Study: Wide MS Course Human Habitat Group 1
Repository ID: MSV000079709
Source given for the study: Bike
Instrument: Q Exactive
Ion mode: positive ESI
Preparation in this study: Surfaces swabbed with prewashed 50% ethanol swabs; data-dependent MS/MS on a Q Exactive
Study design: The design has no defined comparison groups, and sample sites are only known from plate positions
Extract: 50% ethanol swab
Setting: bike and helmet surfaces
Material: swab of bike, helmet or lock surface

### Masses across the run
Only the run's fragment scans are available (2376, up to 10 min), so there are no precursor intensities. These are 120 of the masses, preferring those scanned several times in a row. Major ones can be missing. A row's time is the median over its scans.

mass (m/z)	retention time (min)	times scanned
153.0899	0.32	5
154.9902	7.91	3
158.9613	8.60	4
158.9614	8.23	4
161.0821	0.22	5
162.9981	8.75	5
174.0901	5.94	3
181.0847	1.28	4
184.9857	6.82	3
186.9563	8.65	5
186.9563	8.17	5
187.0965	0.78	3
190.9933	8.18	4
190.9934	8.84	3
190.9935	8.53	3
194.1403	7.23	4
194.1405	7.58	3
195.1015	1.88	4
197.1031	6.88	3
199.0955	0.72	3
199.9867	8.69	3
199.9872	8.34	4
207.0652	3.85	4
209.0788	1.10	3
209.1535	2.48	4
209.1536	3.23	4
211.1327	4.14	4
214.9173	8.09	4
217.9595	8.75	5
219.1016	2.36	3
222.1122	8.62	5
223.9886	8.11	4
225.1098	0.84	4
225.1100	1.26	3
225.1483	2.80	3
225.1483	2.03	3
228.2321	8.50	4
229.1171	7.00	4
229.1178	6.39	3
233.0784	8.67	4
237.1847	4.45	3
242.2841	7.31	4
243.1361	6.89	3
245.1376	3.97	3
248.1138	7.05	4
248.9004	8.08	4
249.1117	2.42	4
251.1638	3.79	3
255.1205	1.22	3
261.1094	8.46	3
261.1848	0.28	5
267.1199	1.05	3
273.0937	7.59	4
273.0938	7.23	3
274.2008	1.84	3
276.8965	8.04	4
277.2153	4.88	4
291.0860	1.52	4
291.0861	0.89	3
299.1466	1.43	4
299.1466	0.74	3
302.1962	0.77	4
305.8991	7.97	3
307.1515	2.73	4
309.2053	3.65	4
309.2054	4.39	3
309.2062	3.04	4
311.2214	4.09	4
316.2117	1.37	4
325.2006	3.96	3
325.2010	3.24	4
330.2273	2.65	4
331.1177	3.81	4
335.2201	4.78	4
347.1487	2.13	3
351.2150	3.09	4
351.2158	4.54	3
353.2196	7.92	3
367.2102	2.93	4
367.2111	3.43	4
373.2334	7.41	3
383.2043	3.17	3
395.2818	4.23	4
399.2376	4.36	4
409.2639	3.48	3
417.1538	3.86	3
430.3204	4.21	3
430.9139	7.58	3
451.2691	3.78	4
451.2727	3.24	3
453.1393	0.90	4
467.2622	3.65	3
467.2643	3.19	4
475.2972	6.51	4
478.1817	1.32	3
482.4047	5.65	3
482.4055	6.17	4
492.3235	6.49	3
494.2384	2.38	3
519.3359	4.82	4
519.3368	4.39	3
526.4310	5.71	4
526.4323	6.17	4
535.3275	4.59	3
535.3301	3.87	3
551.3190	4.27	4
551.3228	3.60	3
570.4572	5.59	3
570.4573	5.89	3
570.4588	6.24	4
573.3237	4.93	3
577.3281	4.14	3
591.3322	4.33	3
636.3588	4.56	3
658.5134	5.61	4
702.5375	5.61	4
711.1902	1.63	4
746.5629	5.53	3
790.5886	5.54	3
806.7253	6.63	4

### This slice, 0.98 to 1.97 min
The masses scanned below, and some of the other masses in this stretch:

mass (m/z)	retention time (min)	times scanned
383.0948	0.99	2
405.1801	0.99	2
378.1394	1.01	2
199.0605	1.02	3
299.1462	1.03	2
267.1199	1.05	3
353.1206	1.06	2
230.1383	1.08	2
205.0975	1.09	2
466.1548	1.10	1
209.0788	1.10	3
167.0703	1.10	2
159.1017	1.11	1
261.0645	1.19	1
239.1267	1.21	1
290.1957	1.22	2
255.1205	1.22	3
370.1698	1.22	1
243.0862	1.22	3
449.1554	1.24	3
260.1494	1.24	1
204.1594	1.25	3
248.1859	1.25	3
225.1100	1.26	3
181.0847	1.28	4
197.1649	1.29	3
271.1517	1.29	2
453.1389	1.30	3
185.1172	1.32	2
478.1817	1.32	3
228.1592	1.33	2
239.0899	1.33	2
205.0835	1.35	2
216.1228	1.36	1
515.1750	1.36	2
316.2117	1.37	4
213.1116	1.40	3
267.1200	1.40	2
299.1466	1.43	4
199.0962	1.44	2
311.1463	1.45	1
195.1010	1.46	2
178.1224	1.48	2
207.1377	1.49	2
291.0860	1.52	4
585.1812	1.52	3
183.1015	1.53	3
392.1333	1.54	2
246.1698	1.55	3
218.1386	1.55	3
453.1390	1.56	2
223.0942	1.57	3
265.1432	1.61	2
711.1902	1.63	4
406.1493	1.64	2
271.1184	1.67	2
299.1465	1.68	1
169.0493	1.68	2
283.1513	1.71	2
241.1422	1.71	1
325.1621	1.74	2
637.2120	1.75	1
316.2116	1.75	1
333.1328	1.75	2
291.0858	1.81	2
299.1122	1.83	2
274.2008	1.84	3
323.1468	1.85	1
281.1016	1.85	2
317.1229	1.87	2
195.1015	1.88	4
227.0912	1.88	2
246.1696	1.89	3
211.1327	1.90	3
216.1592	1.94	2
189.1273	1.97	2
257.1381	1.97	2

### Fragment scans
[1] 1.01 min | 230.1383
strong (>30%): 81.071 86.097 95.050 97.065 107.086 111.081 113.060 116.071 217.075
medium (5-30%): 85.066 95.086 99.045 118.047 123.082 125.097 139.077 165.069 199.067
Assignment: Composition C11H20NO4+; not identified further. Confidence 0.96.
Assigned peaks: m/z 113.060 C6H9O2+ | m/z 111.081 C7H11O+ | m/z 107.086 C8H11+ | m/z 99.045 C5H7O2+ | m/z 97.065 C6H9O+ | m/z 95.086 C7H11+ | m/z 95.050 C6H7O+ | m/z 81.071 C6H9+

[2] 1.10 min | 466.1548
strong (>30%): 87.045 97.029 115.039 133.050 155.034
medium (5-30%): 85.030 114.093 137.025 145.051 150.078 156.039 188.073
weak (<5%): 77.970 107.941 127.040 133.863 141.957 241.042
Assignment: C18H28NO13+; most likely C18H24O13 as [M+NH4]+. No structure assigned. Confidence 1.00.
Assigned peaks: m/z 155.034 C7H7O4+ | m/z 133.050 C5H9O4+ | m/z 115.039 C5H7O3+ | m/z 97.029 C5H5O2+ | m/z 87.045 C4H7O2+
Possible structures for C18H24O13 [M+NH4]+ (probability): 0.13 O=C(OC1OC(COC2OCC(O)(CO)C2O)C(O)C(O)C1O)c1ccc(O)c(O)c1 | 0.04 O=C(O)c1ccc(O)c(OC2OC(COC3OCC(O)(CO)C3O)C(O)C(O)C2O)c1 (in silico) | 0.04 O=C(O)c1ccc(OC2OC(COC3OCC(O)(CO)C3O)C(O)C(O)C2O)c(O)c1 (in silico) | 0.79 not listed

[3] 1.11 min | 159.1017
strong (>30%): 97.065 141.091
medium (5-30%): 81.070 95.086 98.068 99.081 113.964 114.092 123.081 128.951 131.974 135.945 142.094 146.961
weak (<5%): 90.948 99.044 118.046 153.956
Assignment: C8H15O3+; most likely C8H14O3 as [M+H]+. No structure assigned. Confidence 0.98.
Assigned peaks: m/z 141.091 C8H13O2+ (H2O lost) | m/z 99.081 C6H11O+ (C2H4O2 lost) | m/z 99.044 C5H7O2+ (C3H8O lost) | m/z 97.065 C6H9O+ (C2H6O2 lost) | m/z 95.086 C7H11+ (CH2O2 + H2O lost) | m/z 81.070 C6H9+ (C2H6O3 lost)

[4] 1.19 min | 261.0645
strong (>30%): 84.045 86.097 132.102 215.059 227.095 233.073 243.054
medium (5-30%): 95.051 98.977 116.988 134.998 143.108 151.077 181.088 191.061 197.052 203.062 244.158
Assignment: Mass differences fit H2O to 243.054, CH2O2 to 215.059. By mass alone: 86.097 C5H12N+, 84.045 C4H6NO+. Possible markers: 86.097 (leucine or isoleucine immonium), 84.045 (glutamate or glutamine fragment).

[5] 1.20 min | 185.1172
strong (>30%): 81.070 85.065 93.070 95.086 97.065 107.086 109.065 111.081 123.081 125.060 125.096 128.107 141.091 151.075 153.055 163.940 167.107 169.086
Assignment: C10H17O3+; most likely C10H16O3 as [M+H]+. No structure assigned. Confidence 0.94.
Assigned peaks: m/z 169.086 C9H13O3+ (CH4 lost) | m/z 167.107 C10H15O2+ (H2O lost) | m/z 151.075 C9H11O2+ | m/z 141.091 C8H13O2+ (C2H4O lost) | m/z 125.060 C7H9O2+ (C3H8O lost) | m/z 111.081 C7H11O+ (C3H6O2 lost) | m/z 109.065 C7H9O+ (C3H8O2 lost) | m/z 107.086 C8H11+ (C2H6O3 lost) | m/z 97.065 C6H9O+ (C4H8O2 lost) | m/z 95.086 C7H11+ (C3H6O3 lost) | m/z 93.070 C7H9+ (C3H8O3 lost) | m/z 85.065 C5H9O+ | m/z 81.070 C6H9+

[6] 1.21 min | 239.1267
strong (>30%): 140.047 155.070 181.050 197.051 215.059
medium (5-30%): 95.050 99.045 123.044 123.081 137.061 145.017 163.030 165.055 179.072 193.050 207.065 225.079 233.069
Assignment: By mass alone: 155.070 C8H11O3+, 123.044 C7H7O2+, 99.045 C5H7O2+, 95.050 C6H7O+.

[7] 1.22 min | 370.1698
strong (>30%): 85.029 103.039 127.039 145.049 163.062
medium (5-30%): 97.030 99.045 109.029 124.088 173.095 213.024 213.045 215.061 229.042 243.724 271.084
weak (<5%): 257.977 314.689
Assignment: Composition C14H28NO10+; not identified further. Confidence 1.00. Likely class: Saccharolipids.
Assigned peaks: m/z 213.024 C5H9O9+ | m/z 163.062 C9H9NO2+• | m/z 145.049 C6H9O4+ | m/z 127.039 C6H7O3+ | m/z 109.029 C6H5O2+ | m/z 103.039 C4H7O3+ | m/z 99.045 C5H7O2+ | m/z 85.029 C4H5O2+

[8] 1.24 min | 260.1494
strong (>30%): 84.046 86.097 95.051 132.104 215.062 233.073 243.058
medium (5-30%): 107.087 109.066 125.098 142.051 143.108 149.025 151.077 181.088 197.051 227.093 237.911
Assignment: C12H22NO5+; most likely C12H21NO5 as [M+H]+. No structure assigned. Some main peaks are unassigned, so the spectrum may be mixed.

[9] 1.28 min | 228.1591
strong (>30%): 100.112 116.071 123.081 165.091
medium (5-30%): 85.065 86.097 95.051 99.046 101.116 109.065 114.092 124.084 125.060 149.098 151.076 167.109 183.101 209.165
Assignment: Composition C12H22NO3+; not identified further. Confidence 0.99.
Assigned peaks: m/z 183.101 C10H15O3+ (C2H7N lost) | m/z 165.091 C10H13O2+ | m/z 151.076 C9H11O2+ | m/z 125.060 C7H9O2+ | m/z 116.071 C5H10NO2+ | m/z 114.092 C6H12NO+ | m/z 109.065 C7H9O+ | m/z 100.112 C6H14N+ | m/z 86.097 C5H12N+ | m/z 85.065 C5H9O+

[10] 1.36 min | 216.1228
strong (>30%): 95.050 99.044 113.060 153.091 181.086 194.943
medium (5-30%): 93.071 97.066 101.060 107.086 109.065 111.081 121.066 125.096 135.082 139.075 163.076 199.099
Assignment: Composition C10H18NO4+; not identified further. May be an in-source fragment. Confidence 1.00.
Assigned peaks: m/z 181.086 C10H13O3+ (H2O + NH3 lost) | m/z 163.076 C10H11O2+ (2 H2O + NH3 lost) | m/z 139.075 C8H11O2+ (C2H7NO2 lost) | m/z 113.060 C6H9O2+ | m/z 111.081 C7H11O+ | m/z 109.065 C7H9O+ | m/z 107.086 C8H11+ | m/z 101.060 C5H9O2+ | m/z 99.044 C5H7O2+ | m/z 97.066 C6H9O+ | m/z 95.050 C6H7O+

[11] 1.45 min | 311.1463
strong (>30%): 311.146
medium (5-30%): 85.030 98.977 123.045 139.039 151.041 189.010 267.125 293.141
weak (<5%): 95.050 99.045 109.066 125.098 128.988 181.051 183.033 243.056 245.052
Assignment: Tentative composition C14H24NaO6+.

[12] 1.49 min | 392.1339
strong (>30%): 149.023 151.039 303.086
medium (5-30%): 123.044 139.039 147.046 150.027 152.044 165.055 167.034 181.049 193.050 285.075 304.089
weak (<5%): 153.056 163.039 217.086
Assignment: C19H22NO8+; most likely C19H18O8 as [M+NH4]+. No structure assigned. Confidence 0.89.
Assigned peaks: m/z 303.086 C16H15O6+ (C3H7NO2 lost) | m/z 285.075 C16H13O5+ | m/z 193.050 C10H9O4+ | m/z 181.049 C9H9O4+ | m/z 167.034 C8H7O4+ | m/z 165.055 C9H9O3+ | m/z 163.039 C9H7O3+ | m/z 151.039 C8H7O3+ | m/z 149.023 C8H5O3+ | m/z 139.039 C7H7O3+ | m/z 123.044 C7H7O2+

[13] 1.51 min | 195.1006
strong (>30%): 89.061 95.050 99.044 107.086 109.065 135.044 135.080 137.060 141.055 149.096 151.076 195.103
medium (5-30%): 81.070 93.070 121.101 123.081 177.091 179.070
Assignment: Composition C11H15O3+; not identified further. Confidence 0.92.
Assigned peaks: m/z 195.103 precursor | m/z 179.070 C10H11O3+ (CH4 lost) | m/z 177.091 C11H13O2+ (H2O lost) | m/z 151.076 C9H11O2+ (C2H4O lost) | m/z 141.055 C7H9O3+ (C4H6 lost) | m/z 137.060 C8H9O2+ (C3H6O lost) | m/z 135.044 C8H7O2+ (C3H8O lost) | m/z 109.065 C7H9O+ (C4H6O2 lost) | m/z 107.086 C8H11+ (C3H4O3 lost) | m/z 99.044 C5H7O2+ (C6H8O lost) | m/z 95.050 C6H7O+ | m/z 93.070 C7H9+ | m/z 81.070 C6H9+

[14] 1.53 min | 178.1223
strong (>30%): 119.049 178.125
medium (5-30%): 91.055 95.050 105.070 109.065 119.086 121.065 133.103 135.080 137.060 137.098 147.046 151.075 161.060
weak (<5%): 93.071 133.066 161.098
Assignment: Mass differences fit C3H9N to 119.049. Formula candidates: C11H16NO+ 0.65. Top candidate: [M+H]+ of C11H15NO. Under C11H16NO+: peaks explained: 121.065 C8H9O+, 119.086 C9H11+, 119.049 C8H7O+, 109.065 C7H9O+, 105.070 C8H9+, 95.050 C6H7O+, 91.055 C7H7+.

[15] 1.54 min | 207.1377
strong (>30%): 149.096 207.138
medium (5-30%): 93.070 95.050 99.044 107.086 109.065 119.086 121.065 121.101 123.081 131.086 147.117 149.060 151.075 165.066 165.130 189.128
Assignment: Composition C13H19O2+; not identified further. Confidence 1.00.
Assigned peaks: m/z 207.138 precursor | m/z 189.128 C13H17O+ (H2O lost) | m/z 151.075 C9H11O2+ (C4H8 lost) | m/z 149.060 C9H9O2+ (C4H10 lost) | m/z 147.117 C11H15+ (C2H4O2 lost) | m/z 131.086 C10H11+ (C3H8O2 lost) | m/z 121.065 C8H9O+ (C5H10O lost) | m/z 119.086 C9H11+ (C4H8O2 lost) | m/z 109.065 C7H9O+ (C6H10O lost) | m/z 107.086 C8H11+ | m/z 99.044 C5H7O2+ | m/z 95.050 C6H7O+ | m/z 93.070 C7H9+

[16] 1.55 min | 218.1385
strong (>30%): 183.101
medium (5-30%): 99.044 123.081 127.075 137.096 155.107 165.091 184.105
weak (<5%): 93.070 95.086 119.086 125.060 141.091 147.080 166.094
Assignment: C10H20NO4+; most likely C10H16O4 as [M+NH4]+. No structure assigned. Confidence 0.99.
Assigned peaks: m/z 183.101 C10H15O3+ (H2O + NH3 lost) | m/z 165.091 C10H13O2+ (2 H2O + NH3 lost) | m/z 155.107 C9H15O2+ (CH5NO2 lost) | m/z 141.091 C8H13O2+ (C2H7NO2 lost) | m/z 137.096 C9H13O+ | m/z 127.075 C7H11O2+ (C3H9NO2 lost) | m/z 99.044 C5H7O2+
Possible structures for C10H16O4 [M+NH4]+ (probability): 0.18 6,9-dioxo-decanoic acid, CC(=O)CCC(=O)CCCCC(=O)O | 0.82 not listed

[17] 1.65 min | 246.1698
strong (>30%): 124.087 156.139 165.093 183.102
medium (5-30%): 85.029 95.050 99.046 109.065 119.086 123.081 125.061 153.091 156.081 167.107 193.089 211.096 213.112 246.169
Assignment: Tentative composition C12H24NO4+.

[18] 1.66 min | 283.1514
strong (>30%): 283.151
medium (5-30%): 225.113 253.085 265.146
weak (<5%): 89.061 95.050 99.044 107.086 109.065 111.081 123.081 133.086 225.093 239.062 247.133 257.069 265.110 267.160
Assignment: Tentative composition C13H24NaO5+. This scan alone may not settle the call.

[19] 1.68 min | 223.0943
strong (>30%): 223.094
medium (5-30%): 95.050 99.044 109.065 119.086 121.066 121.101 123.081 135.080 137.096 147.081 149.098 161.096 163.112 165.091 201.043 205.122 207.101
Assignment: Elutes with scan 16, and the two masses fit one molecule, C10H16O4, as [M+NH4]+ there and [M+Na]+ here. That would make the ion C10H16NaO4+.
Assigned peaks: m/z 223.094 precursor | m/z 165.091 C10H13O2+ | m/z 147.081 C10H11O+ | m/z 137.096 C9H13O+ (CH3NaO3 lost) | m/z 119.086 C9H11+ | m/z 109.065 C7H9O+ | m/z 99.044 C5H7O2+ | m/z 95.050 C6H7O+

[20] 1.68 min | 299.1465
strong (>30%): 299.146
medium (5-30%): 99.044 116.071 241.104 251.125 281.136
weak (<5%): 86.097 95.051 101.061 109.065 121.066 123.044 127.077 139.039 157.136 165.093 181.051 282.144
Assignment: Mass differences fit H2O to 281.136. By mass alone: 116.071 C5H10NO2+, 109.065 C7H9O+, 99.044 C5H7O2+, 86.097 C5H12N+. Possible markers: 86.097 (leucine or isoleucine immonium).

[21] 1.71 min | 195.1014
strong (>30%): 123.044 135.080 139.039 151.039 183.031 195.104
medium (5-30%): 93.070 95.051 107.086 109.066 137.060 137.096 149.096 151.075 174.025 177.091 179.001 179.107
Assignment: C11H15O3+; most likely C11H14O3 as [M+H]+. No structure assigned. Confidence 0.87.
Assigned peaks: m/z 195.104 precursor | m/z 177.091 C11H13O2+ (H2O lost) | m/z 151.075 C9H11O2+ (C2H4O lost) | m/z 151.039 C8H7O3+ (C3H8 lost) | m/z 139.039 C7H7O3+ (C4H8 lost) | m/z 137.096 C9H13O+ (C2H2O2 lost) | m/z 137.060 C8H9O2+ (C3H6O lost) | m/z 123.044 C7H7O2+ (C4H8O lost) | m/z 107.086 C8H11+ (C3H4O3 lost) | m/z 93.070 C7H9+

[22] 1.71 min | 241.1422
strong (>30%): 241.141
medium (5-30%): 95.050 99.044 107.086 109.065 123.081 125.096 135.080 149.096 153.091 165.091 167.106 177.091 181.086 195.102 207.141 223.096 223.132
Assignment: Mass differences fit H2O to 223.132, C2H6O to 195.102. Formula candidates: C13H21O4+ 0.81. Top candidate: [M+H]+ of C13H20O4. Under C13H21O4+: assigned ions: 223.132 C13H19O3+, 195.102 C11H15O3+, 181.086 C10H13O3+, 177.091 C11H13O2+, 167.106 C10H15O2+, 165.091 C10H13O2+, 109.065 C7H9O+, 107.086 C8H11+, 99.044 C5H7O2+, 95.050 C6H7O+.

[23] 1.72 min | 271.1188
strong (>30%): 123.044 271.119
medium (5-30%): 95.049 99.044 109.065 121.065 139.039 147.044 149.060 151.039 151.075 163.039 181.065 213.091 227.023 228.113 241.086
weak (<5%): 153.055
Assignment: Mass differences fit HNCO to 228.113. By mass alone: 153.055 C8H9O3+, 123.044 C7H7O2+, 121.065 C8H9O+, 109.065 C7H9O+, 99.044 C5H7O2+, 95.049 C6H7O+. Formula candidates: C14H15N4O2+ 0.31.

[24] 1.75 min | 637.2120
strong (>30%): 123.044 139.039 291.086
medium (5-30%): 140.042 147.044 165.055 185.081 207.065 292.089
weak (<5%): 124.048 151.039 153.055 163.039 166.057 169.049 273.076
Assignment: C30H37O15+ fits the precursor's mass; [M+H]+ of C30H36O15. Structure not assigned.
Assigned peaks: m/z 291.086 C15H15O6+ | m/z 207.065 C11H11O4+ | m/z 185.081 C9H13O4+ | m/z 165.055 C9H9O3+ | m/z 147.044 C9H7O2+ | m/z 139.039 C7H7O3+ | m/z 123.044 C7H7O2+

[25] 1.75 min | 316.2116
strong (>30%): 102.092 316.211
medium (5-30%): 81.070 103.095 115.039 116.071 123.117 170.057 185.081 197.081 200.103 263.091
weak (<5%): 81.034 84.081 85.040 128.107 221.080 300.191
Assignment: C16H30NO5+; most likely C16H29NO5 as [M+H]+. No structure assigned. Confidence 0.85.
Assigned peaks: m/z 316.211 precursor | m/z 185.081 C9H13O4+ | m/z 123.117 C9H15+ | m/z 116.071 C5H10NO2+ | m/z 115.039 C5H7O3+ | m/z 102.092 C5H12NO+ | m/z 81.070 C6H9+
Possible structures for C16H29NO5 [M+H]+ (probability): 0.13 COC(=O)CCC(=O)OCCN1C(C)(C)CC(O)CC1(C)C | 0.87 not listed

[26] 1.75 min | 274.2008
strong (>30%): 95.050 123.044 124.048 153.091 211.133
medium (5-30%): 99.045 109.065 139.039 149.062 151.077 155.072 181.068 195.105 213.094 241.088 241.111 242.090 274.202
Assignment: Tentative composition C14H28NO4+. This scan alone may not settle the call. Confidence 0.83.
Assigned peaks: m/z 274.202 precursor | m/z 211.133 C12H19O3+ | m/z 139.039 C7H7O3+ | m/z 123.044 C7H7O2+ | m/z 109.065 C7H9O+ | m/z 99.045 C5H7O2+ | m/z 95.050 C6H7O+

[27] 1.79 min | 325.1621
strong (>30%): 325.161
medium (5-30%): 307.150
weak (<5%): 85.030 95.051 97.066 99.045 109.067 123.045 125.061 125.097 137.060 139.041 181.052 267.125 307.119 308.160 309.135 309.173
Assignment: C15H26NaO6+; most likely C15H26O6 as [M+Na]+. No structure assigned.

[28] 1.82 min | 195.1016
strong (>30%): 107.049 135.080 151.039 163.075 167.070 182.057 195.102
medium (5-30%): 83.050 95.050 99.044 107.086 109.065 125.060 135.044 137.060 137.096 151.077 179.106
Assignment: Composition C11H15O3+; not identified further. Confidence 1.00.
Assigned peaks: m/z 195.102 precursor | m/z 167.070 C9H11O3+ (C2H4 lost) | m/z 163.075 C10H11O2+ (CH4O lost) | m/z 151.039 C8H7O3+ (C3H8 lost) | m/z 137.096 C9H13O+ (C2H2O2 lost) | m/z 137.060 C8H9O2+ (C3H6O lost) | m/z 135.044 C8H7O2+ (C3H8O lost) | m/z 125.060 C7H9O2+ (C4H6O lost) | m/z 109.065 C7H9O+ (C4H6O2 lost) | m/z 107.086 C8H11+ (C3H4O3 lost) | m/z 107.049 C7H7O+ (C4H8O2 lost) | m/z 99.044 C5H7O2+ (C6H8O lost) | m/z 95.050 C6H7O+ | m/z 83.050 C5H7O+

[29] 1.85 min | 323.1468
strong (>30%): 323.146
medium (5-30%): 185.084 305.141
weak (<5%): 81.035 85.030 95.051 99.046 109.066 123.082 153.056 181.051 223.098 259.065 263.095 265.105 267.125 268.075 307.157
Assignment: Tentative composition C15H24NaO6+. This scan alone may not settle the call.

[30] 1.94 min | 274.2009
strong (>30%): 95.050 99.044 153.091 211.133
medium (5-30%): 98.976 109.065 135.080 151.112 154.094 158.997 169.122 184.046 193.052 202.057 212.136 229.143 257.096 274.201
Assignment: C14H28NO4+; most likely C14H24O4 as [M+NH4]+. No structure assigned. Confidence 0.85.
Assigned peaks: m/z 274.201 precursor | m/z 229.143 C12H21O4+ (C2H7N lost) | m/z 211.133 C12H19O3+ | m/z 169.122 C10H17O2+ | m/z 109.065 C7H9O+ | m/z 99.044 C5H7O2+ | m/z 95.050 C6H7O+

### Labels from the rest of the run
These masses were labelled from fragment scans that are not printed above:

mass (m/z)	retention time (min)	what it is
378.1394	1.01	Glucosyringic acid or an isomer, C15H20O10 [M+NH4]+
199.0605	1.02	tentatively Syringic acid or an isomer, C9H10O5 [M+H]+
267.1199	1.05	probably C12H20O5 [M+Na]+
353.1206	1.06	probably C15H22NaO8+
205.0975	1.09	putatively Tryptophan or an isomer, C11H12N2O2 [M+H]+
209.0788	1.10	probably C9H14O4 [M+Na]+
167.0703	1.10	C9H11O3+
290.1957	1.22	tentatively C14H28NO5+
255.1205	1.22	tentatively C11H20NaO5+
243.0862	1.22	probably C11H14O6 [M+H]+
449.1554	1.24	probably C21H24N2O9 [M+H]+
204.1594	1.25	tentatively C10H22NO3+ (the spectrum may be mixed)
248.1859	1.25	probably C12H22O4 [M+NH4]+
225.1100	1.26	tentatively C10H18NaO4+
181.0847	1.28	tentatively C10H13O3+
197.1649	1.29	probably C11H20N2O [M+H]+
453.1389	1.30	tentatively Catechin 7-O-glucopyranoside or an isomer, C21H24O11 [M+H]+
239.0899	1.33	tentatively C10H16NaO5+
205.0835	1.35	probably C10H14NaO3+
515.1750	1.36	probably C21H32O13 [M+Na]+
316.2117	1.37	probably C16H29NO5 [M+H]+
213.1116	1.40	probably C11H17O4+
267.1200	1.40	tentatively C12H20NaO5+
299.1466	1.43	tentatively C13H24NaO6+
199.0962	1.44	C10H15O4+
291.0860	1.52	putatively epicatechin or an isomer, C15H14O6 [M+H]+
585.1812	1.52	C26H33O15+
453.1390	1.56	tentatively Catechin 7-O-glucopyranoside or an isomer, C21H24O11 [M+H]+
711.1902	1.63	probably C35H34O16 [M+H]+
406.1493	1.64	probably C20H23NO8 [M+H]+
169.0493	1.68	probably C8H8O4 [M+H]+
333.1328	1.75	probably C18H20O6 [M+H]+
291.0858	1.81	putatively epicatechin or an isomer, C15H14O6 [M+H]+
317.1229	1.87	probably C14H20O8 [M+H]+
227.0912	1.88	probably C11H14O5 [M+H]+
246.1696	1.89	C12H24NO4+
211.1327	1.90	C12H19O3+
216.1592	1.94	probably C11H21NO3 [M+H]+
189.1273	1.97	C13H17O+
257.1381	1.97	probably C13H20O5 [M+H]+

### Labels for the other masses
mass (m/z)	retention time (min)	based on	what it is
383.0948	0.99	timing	probably [M+Na]+ of the molecule that gives 378.1394 (Glucosyringic acid or an isomer)
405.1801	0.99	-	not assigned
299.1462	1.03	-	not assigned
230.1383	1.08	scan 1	C11H20NO4+
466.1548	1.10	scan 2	probably C18H24O13 [M+NH4]+
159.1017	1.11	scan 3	probably C8H14O3 [M+H]+
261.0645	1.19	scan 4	not assigned
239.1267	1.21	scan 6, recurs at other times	not assigned (perhaps background, or a peak's tail)
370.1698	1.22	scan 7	C14H28NO10+
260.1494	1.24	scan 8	probably C12H21NO5 [M+H]+ (the spectrum may be mixed)
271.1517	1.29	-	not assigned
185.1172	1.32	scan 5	probably C10H16O3 [M+H]+
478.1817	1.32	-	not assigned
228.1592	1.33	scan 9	C12H22NO3+
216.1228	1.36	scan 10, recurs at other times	C10H18NO4+ (perhaps background, or a peak's tail)
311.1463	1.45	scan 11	tentatively C14H24NaO6+
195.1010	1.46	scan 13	C11H15O3+
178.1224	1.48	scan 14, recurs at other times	not assigned (perhaps background, or a peak's tail)
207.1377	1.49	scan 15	C13H19O2+
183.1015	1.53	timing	probably [M+H-H2O]+ of the molecule that gives 218.1386 (C10H16O4)
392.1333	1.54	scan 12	probably C19H18O8 [M+NH4]+
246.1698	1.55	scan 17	tentatively C12H24NO4+
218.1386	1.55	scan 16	probably C10H16O4 [M+NH4]+
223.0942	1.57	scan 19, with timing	probably [M+Na]+ of the molecule that gives 218.1386 (C10H16O4)
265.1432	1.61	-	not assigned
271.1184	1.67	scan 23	not assigned
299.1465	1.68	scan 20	not assigned
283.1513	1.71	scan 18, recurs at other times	tentatively C13H24NaO5+ (perhaps background, or a peak's tail)
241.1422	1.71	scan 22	not assigned
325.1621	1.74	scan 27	probably C15H26O6 [M+Na]+
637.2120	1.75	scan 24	probably C30H36O15 [M+H]+
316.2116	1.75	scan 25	probably C16H29NO5 [M+H]+
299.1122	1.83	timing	probably [M+H-H2O]+ of the molecule that gives 317.1229 (C14H20O8)
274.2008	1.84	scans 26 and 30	probably C14H24O4 [M+NH4]+
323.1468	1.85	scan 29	tentatively C15H24NaO6+
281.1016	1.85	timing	probably [M+H-2H2O]+ of the molecule that gives 317.1229 (C14H20O8)
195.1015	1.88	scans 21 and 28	probably C11H14O3 [M+H]+

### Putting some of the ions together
- At 1.01 min, 2 masses probably come from one molecule, Glucosyringic acid or an isomer (C15H20O10): 378.1394 [M+NH4]+ and 383.0948 [M+Na]+.
- At 1.55 min, 3 masses probably come from one molecule, C10H16O4: 218.1386 [M+NH4]+, 223.0942 [M+Na]+ and 183.1015 [M+H-H2O]+.
- At 1.87 min, 3 masses probably come from one molecule, C14H20O8: 317.1229 [M+H]+, 299.1122 [M+H-H2O]+ and 281.1016 [M+H-2H2O]+.